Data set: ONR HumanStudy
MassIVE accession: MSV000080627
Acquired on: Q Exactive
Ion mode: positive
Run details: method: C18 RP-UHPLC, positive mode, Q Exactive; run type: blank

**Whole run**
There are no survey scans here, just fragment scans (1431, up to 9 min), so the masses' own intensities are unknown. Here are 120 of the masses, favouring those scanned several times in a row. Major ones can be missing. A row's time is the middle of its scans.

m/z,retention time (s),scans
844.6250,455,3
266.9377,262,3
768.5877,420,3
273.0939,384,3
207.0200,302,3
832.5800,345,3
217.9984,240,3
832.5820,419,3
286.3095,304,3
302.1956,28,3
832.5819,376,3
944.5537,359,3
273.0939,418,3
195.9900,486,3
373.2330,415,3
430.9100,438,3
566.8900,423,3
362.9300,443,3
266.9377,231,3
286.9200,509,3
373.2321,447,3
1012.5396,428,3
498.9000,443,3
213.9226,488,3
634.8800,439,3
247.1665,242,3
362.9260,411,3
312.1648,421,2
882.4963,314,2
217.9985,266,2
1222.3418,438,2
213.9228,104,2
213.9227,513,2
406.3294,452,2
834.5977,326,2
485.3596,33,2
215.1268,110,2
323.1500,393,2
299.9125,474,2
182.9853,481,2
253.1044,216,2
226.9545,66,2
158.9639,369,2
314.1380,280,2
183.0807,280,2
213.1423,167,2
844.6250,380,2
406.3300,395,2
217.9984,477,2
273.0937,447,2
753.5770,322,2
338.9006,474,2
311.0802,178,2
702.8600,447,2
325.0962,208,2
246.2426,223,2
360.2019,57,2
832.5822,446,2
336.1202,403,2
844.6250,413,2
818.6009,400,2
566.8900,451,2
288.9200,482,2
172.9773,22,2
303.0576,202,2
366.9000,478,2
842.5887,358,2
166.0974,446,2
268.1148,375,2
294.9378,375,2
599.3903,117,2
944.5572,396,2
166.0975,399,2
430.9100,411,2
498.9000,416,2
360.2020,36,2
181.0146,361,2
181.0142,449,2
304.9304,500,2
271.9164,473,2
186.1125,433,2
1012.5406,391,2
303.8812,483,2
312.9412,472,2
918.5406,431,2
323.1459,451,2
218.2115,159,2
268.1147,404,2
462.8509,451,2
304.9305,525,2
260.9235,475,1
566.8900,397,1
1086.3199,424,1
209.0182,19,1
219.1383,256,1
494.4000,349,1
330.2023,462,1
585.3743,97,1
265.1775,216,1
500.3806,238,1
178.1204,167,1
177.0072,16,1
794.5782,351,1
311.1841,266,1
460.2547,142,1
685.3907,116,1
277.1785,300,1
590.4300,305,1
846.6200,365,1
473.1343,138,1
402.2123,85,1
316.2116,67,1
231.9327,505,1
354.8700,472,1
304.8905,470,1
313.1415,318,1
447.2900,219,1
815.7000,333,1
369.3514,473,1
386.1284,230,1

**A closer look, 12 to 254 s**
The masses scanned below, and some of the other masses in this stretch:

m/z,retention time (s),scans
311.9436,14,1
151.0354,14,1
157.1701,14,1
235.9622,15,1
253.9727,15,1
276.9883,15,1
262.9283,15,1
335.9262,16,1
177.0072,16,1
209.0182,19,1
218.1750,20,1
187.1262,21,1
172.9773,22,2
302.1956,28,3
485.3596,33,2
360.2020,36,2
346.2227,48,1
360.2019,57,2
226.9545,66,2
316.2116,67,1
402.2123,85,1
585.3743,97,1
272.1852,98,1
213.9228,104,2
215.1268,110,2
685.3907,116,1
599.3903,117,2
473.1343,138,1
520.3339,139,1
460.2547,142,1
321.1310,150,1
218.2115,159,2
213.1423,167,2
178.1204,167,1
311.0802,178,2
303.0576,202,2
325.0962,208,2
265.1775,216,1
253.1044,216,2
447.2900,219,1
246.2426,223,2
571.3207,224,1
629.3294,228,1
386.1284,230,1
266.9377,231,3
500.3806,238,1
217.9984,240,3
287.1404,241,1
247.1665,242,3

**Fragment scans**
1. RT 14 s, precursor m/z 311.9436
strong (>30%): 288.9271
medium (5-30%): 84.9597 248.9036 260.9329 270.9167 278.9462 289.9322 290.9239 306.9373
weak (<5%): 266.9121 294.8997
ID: Reads as inorganic or metal-containing ion.

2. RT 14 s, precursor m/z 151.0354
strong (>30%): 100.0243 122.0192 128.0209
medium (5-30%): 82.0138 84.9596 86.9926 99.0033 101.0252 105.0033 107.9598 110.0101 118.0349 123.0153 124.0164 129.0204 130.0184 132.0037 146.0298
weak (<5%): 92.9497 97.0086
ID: Reads as magnesium adduct ion (MgC5H7N2O2+).

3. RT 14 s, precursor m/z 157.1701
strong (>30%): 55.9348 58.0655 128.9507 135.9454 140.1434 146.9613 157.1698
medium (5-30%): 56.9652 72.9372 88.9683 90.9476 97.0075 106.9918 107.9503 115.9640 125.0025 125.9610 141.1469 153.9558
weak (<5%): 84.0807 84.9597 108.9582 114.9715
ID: Composition C9H21N2+; not identified further. Much of the strong signal is not assigned to this ion.

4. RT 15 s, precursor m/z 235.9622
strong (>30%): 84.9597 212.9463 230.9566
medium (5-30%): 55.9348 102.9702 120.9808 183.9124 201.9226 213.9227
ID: Reads as inorganic or metal-containing ion.

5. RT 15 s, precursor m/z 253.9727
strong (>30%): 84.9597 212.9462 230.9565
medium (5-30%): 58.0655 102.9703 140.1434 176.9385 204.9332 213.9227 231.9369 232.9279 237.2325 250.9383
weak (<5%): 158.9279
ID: Reads as inorganic or metal-containing ion.

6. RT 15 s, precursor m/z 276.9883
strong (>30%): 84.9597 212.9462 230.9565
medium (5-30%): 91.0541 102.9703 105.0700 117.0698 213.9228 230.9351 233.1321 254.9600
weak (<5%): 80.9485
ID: Reads as inorganic or metal-containing ion.

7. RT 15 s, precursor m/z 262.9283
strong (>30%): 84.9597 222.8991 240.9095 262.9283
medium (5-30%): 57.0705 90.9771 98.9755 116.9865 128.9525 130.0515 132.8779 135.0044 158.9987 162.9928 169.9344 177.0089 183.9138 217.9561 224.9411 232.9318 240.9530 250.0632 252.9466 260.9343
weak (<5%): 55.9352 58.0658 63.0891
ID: Reads as inorganic or metal-containing ion.

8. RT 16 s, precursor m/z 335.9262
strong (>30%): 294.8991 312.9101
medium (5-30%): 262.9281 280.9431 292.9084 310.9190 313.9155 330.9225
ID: Reads as inorganic or metal-containing ion.

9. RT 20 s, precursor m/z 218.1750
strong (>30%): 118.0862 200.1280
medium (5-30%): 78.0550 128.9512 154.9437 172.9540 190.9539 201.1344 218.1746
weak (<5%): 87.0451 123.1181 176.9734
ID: Composition C11H24NO3+; not identified further.
Peak assignments: m/z 78.0550 C2H8NO2+; m/z 87.0451 C4H7O2+; m/z 118.0862 C5H12NO2+; m/z 218.1746 C11H24NO3+ precursor

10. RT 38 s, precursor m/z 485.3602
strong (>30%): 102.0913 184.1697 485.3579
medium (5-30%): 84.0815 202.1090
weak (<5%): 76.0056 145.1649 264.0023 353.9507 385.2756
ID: Ion C26H49N2O6+, likely [M+H]+ of C26H48N2O6; structure open.
Peak assignments: m/z 84.0815 C5H10N+; m/z 102.0913 C5H12NO+; m/z 184.1697 C11H22NO+; m/z 385.2756 C25H37O3+; m/z 485.3579 C26H49N2O6+ precursor
Structure candidates for C26H48N2O6 [M+H]+, most likely first: CC1(C)CC(OC(=O)CCC(=O)OC2CC(C)(C)N(CCO)C(C)(C)C2)CC(C)(C)N1CCO 0.49; CCON1C(C)(C)CC(OC(=O)CCC(=O)OC2CC(C)(C)N(OCC)C(C)(C)C2)CC1(C)C 0.05; something else 0.46

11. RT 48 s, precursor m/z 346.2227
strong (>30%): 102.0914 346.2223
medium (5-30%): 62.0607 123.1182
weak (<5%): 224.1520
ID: Ion C17H32NO6+, likely [M+H]+ of C17H31NO6; structure open.
Peak assignments: m/z 62.0607 C2H8NO+; m/z 102.0914 C5H12NO+; m/z 346.2223 C17H32NO6+ precursor
Structure candidates for C17H31NO6 [M+H]+, most likely first: CC1(C)CC(OC(=O)CCC(=O)OCCO)CC(C)(C)N1CCO (in silico) 0.16; CC1(C)CC(OCCOC(=O)CCC(=O)O)CC(C)(C)N1CCO (in silico) 0.05; something else 0.79

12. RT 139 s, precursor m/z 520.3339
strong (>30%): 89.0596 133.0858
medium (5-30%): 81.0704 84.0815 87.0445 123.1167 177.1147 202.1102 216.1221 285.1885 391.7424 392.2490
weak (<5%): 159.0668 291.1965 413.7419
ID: Composition C22H50NO12+; not identified further. Class: Organooxygen compounds.
Peak assignments: m/z 81.0704 C6H9+; m/z 87.0445 C4H7O2+; m/z 89.0596 C4H9O2+; m/z 123.1167 C9H15+; m/z 133.0858 C6H13O3+; m/z 177.1147 C11H15NO+•; m/z 216.1221 C10H18NO4+

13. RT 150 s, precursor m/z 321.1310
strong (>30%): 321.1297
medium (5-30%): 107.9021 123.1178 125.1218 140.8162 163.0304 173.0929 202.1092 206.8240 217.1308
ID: Composition C15H22NaO6+; not identified further. This ion alone may not settle the call.

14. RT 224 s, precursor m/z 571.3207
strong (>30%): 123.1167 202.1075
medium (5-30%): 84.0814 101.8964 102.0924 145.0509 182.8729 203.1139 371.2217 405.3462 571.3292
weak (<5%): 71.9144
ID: No confident match or formula.

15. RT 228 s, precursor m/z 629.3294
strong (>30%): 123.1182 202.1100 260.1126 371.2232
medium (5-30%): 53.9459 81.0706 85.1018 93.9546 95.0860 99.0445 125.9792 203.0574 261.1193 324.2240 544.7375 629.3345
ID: Best ion formula, uncertain: C30H49N2O12+.
Peak assignments: m/z 81.0706 C6H9+; m/z 85.1018 C6H13+; m/z 95.0860 C7H11+; m/z 99.0445 C5H7O2+; m/z 202.1100 C12H14N2O+•; m/z 203.0574 C11H9NO3+•; m/z 260.1126 C11H18NO6+; m/z 371.2232 C23H31O4+; m/z 629.3345 C30H49N2O12+ precursor

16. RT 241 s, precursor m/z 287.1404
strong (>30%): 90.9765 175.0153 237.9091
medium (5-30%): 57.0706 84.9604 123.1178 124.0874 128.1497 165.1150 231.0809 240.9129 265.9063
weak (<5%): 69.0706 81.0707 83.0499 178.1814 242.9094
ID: Ion C14H24O4P+, likely [M+H]+ of C14H23O4P; structure open. Class: Organic phosphoric acids and derivatives.
Peak assignments: m/z 57.0706 C4H9+; m/z 69.0706 C5H9+; m/z 81.0707 C6H9+; m/z 83.0499 C5H7O+; m/z 123.1178 C9H15+; m/z 175.0153 C6H8O4P+
Structure candidates for C14H23O4P [M+H]+, most likely first: (3,5-ditert-butylphenyl) dihydrogen phosphate, CC(C)(C)c1cc(OP(=O)(O)O)cc(C(C)(C)C)c1 0.06; (2,4-ditert-butylphenyl) dihydrogen phosphate, CC(C)(C)c1ccc(OP(=O)(O)O)c(C(C)(C)C)c1 0.05; dibutyl phenyl phosphate, CCCCOP(=O)(OCCCC)Oc1ccccc1 0.04; something else 0.85

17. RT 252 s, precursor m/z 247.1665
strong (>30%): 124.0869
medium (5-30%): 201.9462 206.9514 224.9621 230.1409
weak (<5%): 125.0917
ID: Composition C12H19N6+; not identified further.
Peak assignments: m/z 124.0869 C6H10N3+; m/z 230.1409 C12H16N5+

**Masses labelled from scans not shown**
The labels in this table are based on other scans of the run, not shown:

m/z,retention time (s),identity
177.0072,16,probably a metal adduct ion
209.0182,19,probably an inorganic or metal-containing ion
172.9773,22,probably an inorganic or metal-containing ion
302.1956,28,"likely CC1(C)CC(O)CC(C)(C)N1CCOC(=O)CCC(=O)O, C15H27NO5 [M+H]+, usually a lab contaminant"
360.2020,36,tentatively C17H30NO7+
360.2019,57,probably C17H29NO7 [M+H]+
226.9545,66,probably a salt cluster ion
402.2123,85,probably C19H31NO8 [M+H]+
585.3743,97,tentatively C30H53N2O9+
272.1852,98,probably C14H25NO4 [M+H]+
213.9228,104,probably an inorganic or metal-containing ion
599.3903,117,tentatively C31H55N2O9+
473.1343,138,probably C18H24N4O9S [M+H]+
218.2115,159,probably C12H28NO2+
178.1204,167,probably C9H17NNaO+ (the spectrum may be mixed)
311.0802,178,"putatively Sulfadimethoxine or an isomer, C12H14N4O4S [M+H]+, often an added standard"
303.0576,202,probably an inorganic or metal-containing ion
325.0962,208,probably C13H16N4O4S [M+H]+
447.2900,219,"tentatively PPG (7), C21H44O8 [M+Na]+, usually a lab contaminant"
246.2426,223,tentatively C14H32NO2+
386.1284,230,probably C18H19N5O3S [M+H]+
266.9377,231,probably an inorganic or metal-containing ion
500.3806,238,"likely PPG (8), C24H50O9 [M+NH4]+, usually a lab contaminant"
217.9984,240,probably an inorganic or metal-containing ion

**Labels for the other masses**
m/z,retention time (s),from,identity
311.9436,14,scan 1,probably an inorganic or metal-containing ion
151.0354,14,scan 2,probably a magnesium adduct ion
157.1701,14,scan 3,probably C9H21N2+ (the spectrum may be mixed)
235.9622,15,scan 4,probably an inorganic or metal-containing ion
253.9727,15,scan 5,probably an inorganic or metal-containing ion
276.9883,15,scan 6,probably an inorganic or metal-containing ion
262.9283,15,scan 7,probably an inorganic or metal-containing ion
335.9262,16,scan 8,probably an inorganic or metal-containing ion
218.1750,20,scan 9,C11H24NO3+
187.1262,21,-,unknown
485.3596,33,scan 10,probably C26H48N2O6 [M+H]+
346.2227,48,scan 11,probably C17H31NO6 [M+H]+
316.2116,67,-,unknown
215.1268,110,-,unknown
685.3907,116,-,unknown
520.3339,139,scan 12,C22H50NO12+
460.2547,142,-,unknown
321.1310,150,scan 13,probably C15H22NaO6+
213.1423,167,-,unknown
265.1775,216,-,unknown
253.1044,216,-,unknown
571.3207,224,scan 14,unknown
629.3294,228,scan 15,tentatively C30H49N2O12+
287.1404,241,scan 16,probably C14H23O4P [M+H]+
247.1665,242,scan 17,C12H19N6+